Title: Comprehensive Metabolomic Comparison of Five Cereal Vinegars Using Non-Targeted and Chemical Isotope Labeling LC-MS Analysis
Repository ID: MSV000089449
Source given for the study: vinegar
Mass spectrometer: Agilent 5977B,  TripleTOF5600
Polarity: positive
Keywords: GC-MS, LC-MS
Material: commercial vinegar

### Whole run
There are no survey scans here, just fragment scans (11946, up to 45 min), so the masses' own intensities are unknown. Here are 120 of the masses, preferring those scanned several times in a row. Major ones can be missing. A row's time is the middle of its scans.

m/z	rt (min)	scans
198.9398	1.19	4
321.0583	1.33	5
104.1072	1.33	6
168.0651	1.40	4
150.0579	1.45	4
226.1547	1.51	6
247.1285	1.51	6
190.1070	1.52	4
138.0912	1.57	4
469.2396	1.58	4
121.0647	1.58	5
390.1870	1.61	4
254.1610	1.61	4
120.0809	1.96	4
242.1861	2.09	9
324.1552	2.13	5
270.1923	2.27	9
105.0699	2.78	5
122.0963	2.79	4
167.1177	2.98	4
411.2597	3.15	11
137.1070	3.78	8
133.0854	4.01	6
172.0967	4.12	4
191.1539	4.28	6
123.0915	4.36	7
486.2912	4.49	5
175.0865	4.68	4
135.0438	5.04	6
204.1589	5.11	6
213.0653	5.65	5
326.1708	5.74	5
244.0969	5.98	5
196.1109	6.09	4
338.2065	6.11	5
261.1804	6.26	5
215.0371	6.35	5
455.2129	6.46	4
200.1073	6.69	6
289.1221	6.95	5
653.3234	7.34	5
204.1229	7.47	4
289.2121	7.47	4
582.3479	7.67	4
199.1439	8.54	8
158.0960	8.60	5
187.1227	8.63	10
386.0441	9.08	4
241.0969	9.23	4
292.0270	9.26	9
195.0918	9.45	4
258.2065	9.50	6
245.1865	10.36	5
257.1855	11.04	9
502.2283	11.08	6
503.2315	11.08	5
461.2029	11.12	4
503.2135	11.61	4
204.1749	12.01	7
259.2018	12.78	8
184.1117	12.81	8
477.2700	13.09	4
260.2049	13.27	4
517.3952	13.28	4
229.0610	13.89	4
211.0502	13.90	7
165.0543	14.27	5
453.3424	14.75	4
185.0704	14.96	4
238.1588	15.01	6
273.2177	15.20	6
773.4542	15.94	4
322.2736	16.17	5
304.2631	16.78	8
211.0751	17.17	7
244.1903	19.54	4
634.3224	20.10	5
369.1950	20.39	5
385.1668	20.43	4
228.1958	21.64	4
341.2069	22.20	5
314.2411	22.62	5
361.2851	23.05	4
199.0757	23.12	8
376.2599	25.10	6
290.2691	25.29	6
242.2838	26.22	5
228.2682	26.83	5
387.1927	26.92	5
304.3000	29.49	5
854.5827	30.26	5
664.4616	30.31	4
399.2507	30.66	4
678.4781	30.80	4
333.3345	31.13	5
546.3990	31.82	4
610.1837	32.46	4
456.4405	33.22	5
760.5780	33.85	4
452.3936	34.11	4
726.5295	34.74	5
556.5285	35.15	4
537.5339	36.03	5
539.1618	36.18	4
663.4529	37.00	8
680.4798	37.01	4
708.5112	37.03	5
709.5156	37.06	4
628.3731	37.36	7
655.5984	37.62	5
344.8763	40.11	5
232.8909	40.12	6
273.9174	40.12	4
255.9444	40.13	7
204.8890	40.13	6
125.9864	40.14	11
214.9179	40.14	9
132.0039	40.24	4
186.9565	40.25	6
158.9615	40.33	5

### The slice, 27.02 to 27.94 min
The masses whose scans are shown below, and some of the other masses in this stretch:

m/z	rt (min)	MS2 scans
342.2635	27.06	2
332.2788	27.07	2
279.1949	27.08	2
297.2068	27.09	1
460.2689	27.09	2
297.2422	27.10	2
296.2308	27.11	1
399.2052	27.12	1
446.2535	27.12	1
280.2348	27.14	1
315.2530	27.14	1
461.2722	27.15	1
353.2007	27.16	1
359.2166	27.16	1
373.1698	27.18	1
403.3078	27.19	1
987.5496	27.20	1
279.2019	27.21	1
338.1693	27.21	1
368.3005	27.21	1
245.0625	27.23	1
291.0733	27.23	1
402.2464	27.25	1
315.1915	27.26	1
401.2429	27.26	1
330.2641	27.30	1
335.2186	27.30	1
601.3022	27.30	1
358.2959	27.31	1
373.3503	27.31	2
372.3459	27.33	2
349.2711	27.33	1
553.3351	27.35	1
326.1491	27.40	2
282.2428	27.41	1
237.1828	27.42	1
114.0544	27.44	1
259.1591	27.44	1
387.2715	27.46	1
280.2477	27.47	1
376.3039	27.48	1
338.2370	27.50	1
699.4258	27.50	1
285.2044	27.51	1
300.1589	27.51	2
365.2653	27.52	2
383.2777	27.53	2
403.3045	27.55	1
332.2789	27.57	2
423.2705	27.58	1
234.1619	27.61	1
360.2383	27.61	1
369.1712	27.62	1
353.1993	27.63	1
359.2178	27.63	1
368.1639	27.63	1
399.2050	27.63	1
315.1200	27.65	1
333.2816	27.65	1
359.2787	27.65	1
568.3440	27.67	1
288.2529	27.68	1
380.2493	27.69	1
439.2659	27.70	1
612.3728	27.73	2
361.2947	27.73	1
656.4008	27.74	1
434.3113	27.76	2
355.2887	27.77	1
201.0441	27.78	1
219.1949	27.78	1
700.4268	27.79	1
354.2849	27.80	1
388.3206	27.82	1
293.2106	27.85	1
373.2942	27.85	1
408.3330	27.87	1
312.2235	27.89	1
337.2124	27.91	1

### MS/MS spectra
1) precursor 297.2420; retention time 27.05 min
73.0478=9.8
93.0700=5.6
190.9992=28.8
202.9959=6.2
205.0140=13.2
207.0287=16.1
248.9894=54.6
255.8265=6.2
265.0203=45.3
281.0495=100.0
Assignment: Likely siloxane background ion.

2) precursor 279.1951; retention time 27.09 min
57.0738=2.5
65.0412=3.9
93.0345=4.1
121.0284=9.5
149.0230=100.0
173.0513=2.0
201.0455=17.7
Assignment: Likely formula C17H26O3 ([M+H]+, ion C17H27O3+).

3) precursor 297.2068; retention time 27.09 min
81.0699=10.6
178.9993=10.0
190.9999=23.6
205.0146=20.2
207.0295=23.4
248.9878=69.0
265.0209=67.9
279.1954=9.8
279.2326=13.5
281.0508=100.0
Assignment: Ion formula probably C17H29O4+. This ion alone may not settle the call. Some main peaks are unassigned, so the spectrum may be mixed.

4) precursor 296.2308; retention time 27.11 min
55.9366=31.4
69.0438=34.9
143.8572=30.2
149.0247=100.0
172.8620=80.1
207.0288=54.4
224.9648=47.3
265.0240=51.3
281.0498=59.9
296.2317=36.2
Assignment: By mass alone: 69.0438 C3H5N2+. No formula scored well. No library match.

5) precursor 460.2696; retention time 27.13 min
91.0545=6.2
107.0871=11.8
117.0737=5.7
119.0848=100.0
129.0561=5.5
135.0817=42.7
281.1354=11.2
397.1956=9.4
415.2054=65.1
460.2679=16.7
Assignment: By mass alone: 135.0817 C9H11O+, 91.0545 C7H7+. No formula scored well. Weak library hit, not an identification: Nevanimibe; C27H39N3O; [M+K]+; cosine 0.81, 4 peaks.

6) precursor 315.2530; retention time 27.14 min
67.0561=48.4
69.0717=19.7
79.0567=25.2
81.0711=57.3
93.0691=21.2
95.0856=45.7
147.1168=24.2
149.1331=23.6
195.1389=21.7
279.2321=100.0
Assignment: Likely formula C18H34O4 ([M+H]+, ion C18H35O4+).

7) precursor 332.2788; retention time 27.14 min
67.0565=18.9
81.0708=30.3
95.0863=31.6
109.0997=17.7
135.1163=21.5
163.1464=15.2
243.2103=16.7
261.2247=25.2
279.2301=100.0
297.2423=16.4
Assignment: Ion formula C18H38NO4+; adduct and structure open.

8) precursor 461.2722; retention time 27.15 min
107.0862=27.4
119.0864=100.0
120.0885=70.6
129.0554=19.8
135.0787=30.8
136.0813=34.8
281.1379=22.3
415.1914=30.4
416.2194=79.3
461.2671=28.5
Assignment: By mass alone: 129.0554 C6H9O3+, 119.0864 C9H11+, 107.0862 C8H11+. No formula scored well. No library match.

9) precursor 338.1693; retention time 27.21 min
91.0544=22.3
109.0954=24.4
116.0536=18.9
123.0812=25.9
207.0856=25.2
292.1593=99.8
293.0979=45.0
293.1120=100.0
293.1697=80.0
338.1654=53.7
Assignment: Neutral losses: C2H7N to 293.1120. By mass alone: 123.0812 C8H11O+, 91.0544 C7H7+. Often a marker: 91.0544 (benzyl or tropylium); isomers are possible. No formula scored well. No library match.

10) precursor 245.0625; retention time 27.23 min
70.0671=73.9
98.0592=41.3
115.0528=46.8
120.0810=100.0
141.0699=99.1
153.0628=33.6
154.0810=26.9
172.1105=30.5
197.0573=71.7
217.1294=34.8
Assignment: By mass alone: 141.0699 C11H9+. No formula scored well. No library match.

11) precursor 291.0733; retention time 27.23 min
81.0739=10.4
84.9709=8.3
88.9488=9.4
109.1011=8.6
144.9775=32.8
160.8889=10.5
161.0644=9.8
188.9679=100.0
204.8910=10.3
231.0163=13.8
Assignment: By mass alone: 109.1011 C8H13+. No formula scored well. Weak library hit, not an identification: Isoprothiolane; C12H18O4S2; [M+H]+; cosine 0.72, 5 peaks.

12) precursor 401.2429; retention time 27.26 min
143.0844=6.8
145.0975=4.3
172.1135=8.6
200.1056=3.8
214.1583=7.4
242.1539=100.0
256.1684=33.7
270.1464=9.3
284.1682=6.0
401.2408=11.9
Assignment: Ion formula probably C23H33N2O4+.
Peaks: 401.2408: C23H33N2O4+ (precursor); 242.1539: C16H20NO+; 214.1583: C15H20N+; 172.1135: C12H14N+; 145.0975: C6H13N2O2+

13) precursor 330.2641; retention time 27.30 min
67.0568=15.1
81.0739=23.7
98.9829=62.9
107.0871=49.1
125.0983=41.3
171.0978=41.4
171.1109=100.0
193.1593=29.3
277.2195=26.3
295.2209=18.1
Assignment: Ion formula probably C18H36NO4+. Some main peaks are unassigned, so the spectrum may be mixed.

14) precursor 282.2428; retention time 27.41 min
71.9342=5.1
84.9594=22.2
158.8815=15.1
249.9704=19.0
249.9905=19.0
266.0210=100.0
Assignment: Ion formula probably C17H32NO2+. Some main peaks are unassigned, so the spectrum may be mixed.

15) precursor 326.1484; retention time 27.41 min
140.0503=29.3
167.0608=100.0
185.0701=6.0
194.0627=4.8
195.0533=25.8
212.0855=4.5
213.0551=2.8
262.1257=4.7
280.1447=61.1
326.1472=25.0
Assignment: Likely formula C18H19N3O3 ([M+H]+, ion C18H20N3O3+).
Peaks: 326.1472: C18H20N3O3+ (precursor); 280.1447: C17H18N3O+; 185.0701: C11H9N2O+; 167.0608: C11H7N2+; 140.0503: C10H6N+

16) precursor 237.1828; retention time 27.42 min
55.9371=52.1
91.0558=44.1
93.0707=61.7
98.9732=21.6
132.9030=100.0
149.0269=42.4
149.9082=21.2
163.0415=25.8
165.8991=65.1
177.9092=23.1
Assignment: Ion formula probably C15H25O2+. Some main peaks are unassigned, so the spectrum may be mixed.

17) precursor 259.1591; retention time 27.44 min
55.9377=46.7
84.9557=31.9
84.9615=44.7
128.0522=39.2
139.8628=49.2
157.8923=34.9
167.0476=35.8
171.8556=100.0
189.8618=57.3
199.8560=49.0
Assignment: No formula scored well. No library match.

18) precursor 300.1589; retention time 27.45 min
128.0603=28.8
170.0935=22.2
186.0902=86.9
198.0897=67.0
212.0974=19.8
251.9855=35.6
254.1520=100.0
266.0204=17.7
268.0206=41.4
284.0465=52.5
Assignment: Ion formula probably C18H22NO3+. This scan alone may not settle the call.

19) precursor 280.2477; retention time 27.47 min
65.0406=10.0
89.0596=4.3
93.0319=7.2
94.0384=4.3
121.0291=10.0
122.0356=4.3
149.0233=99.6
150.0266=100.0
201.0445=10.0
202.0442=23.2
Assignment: Ion formula probably C14H34NO4+. Some main peaks are unassigned, so the spectrum may be mixed.

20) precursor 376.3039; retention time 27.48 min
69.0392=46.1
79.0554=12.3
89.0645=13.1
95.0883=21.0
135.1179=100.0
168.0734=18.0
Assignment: By mass alone: 135.1179 C10H15+, 79.0554 C6H7+. No formula scored well. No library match.

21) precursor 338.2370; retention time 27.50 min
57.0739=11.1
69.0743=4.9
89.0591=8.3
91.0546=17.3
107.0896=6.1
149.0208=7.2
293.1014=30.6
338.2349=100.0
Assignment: By mass alone: 91.0546 C7H7+, 89.0591 C4H9O2+. Often a marker: 91.0546 (benzyl or tropylium), 89.0591 (polyethylene glycol unit); isomers are possible. No formula scored well. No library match.

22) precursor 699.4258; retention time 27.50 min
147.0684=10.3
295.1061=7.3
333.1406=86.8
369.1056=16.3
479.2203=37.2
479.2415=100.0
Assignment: Ranked ion formulas (unconfirmed): C43H54F3N4O+ 0.30. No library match.

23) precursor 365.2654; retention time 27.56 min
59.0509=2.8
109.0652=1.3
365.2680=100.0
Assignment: Ion formula probably C22H37O4+. This ion alone may not settle the call.

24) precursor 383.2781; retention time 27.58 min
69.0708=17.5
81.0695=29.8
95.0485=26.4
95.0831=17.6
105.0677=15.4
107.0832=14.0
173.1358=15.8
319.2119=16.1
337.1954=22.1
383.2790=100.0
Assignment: Likely formula C22H38O5 ([M+H]+, ion C22H39O5+).

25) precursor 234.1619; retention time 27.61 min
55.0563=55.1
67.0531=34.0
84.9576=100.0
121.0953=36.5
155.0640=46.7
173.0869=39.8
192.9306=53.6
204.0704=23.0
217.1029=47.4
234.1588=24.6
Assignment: No formula scored well. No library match.

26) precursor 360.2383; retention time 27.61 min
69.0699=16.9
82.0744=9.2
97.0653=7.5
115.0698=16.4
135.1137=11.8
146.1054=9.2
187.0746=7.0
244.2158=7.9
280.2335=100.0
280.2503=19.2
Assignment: By mass alone: 69.0699 C5H9+. No formula scored well. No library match.

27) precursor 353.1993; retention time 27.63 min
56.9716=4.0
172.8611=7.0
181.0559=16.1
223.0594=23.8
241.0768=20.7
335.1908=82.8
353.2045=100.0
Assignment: Neutral losses: H2O to 335.1908. Ranked ion formulas (unconfirmed): C17H29N4O2S+ 0.14. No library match.

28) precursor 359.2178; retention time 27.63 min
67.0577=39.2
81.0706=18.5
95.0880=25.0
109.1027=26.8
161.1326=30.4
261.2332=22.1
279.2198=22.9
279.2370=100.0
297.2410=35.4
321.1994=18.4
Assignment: By mass alone: 161.1326 C12H17+, 81.0706 C6H9+. No formula scored well. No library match.

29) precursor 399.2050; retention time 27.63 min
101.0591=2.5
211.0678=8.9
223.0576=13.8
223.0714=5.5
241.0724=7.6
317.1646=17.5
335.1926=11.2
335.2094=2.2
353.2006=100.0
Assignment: Neutral losses: CH2O2 to 353.2006. Ranked ion formulas (unconfirmed): C18H31N4O4S+ 0.17. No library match.

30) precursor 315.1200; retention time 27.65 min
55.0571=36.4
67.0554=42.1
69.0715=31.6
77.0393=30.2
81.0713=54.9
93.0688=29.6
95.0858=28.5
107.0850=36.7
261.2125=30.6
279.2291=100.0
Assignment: By mass alone: 95.0858 C7H11+, 77.0393 C6H5+, 67.0554 C5H7+. No formula scored well. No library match.

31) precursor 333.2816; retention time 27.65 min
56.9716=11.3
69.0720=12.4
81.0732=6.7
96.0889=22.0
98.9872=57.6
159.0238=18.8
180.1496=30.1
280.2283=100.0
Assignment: Ion formula probably C18H38NO4+. What was isolated is the M+1 isotope of that ion.

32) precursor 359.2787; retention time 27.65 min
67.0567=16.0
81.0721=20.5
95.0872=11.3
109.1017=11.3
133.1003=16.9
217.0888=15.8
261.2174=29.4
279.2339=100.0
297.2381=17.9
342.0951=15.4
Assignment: By mass alone: 109.1017 C8H13+. Ranked ion formulas (unconfirmed): C20H39O5+ 0.14. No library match.

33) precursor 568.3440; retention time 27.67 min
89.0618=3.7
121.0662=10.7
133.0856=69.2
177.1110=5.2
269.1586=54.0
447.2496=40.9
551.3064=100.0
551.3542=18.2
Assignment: By mass alone: 121.0662 C8H9O+. Ranked ion formulas (unconfirmed): C28H51NNaO9+ 0.10. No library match.

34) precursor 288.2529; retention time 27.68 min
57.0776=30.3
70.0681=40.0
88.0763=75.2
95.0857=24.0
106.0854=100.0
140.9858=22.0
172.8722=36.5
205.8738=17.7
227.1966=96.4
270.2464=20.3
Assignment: By mass alone: 106.0854 C4H12NO2+, 88.0763 C4H10NO+. No formula scored well. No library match.

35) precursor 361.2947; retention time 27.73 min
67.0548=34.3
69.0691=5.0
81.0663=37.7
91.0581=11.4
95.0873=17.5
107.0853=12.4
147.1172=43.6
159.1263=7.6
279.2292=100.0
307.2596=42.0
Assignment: Ion formula probably C20H41O5+. This scan alone may not settle the call.

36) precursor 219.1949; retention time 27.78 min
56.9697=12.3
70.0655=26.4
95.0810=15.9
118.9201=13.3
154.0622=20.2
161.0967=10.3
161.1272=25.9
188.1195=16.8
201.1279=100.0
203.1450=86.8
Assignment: No formula scored well. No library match.

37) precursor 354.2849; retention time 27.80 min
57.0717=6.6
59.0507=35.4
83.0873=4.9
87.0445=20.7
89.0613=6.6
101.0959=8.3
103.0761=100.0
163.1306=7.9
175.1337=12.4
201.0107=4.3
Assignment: By mass alone: 103.0761 C5H11O2+, 87.0445 C4H7O2+. No formula scored well. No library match.

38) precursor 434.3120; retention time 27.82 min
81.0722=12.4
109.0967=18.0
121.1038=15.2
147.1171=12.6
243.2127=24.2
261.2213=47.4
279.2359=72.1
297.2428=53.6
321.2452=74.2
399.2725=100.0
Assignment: By mass alone: 147.1171 C11H15+. No formula scored well. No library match.

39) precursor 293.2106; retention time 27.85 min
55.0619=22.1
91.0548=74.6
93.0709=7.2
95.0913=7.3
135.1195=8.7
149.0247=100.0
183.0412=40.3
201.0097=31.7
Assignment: Ion formula probably C18H29O3+.

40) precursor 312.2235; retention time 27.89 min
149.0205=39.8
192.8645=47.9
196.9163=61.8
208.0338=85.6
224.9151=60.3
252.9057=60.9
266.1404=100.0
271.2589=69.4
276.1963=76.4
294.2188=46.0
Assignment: No formula scored well. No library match.

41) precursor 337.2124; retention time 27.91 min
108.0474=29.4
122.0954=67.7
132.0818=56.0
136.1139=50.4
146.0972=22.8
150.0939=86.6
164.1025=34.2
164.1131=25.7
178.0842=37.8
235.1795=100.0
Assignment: Ion formula probably C18H29N2O4+.

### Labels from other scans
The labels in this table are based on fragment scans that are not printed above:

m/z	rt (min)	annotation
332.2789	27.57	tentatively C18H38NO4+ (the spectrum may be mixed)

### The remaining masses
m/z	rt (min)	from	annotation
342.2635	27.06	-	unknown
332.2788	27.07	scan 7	probably C18H38NO4+
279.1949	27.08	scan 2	probably C17H26O3 [M+H]+
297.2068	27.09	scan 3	tentatively C17H29O4+ (the spectrum may be mixed)
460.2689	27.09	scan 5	unknown
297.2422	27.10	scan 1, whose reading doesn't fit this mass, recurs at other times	unknown (perhaps background, or a peak's tail)
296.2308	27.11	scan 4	unknown
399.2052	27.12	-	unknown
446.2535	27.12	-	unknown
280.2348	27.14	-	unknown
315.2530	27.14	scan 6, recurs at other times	probably C18H34O4 [M+H]+ (perhaps background, or a peak's tail)
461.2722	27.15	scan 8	unknown
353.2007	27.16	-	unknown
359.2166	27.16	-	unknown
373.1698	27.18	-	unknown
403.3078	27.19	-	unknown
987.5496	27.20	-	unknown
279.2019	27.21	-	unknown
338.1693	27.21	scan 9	unknown
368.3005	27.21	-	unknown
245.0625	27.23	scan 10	unknown
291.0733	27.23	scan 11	unknown
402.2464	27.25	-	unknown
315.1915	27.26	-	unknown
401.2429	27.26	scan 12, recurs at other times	tentatively C23H33N2O4+ (perhaps background, or a peak's tail)
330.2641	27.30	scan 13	tentatively C18H36NO4+ (the spectrum may be mixed)
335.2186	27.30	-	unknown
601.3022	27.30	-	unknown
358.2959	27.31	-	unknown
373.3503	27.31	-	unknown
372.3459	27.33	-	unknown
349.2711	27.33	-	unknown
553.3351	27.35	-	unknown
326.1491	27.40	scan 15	probably C18H19N3O3 [M+H]+
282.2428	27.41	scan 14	tentatively C17H32NO2+ (the spectrum may be mixed)
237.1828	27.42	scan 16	tentatively C15H25O2+ (the spectrum may be mixed)
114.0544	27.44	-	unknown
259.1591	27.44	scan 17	unknown
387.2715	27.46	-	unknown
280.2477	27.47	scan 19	tentatively C14H34NO4+ (the spectrum may be mixed)
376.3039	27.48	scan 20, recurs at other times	unknown (perhaps background, or a peak's tail)
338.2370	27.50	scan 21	unknown
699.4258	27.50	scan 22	unknown
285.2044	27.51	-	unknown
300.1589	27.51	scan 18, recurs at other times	tentatively C18H22NO3+ (perhaps background, or a peak's tail)
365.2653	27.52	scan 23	tentatively C22H37O4+
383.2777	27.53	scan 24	probably C22H38O5 [M+H]+
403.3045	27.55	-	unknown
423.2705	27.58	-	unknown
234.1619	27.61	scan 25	unknown
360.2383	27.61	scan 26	unknown
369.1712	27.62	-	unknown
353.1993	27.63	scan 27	unknown
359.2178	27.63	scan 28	unknown
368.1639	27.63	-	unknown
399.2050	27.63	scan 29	unknown
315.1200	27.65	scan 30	unknown
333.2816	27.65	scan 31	perhaps an isotope peak of C18H38NO4+
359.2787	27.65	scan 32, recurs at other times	unknown (perhaps background, or a peak's tail)
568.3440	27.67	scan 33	unknown
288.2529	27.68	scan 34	unknown
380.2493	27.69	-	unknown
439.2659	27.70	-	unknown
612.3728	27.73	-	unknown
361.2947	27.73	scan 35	tentatively C20H41O5+
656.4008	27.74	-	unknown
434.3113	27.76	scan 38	unknown
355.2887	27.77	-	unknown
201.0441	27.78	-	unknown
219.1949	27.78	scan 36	unknown
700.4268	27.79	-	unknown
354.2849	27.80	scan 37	unknown
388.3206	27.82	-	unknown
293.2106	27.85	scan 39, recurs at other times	tentatively C18H29O3+ (perhaps background, or a peak's tail)
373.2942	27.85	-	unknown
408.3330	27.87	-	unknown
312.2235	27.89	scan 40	unknown
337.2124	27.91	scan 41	tentatively C18H29N2O4+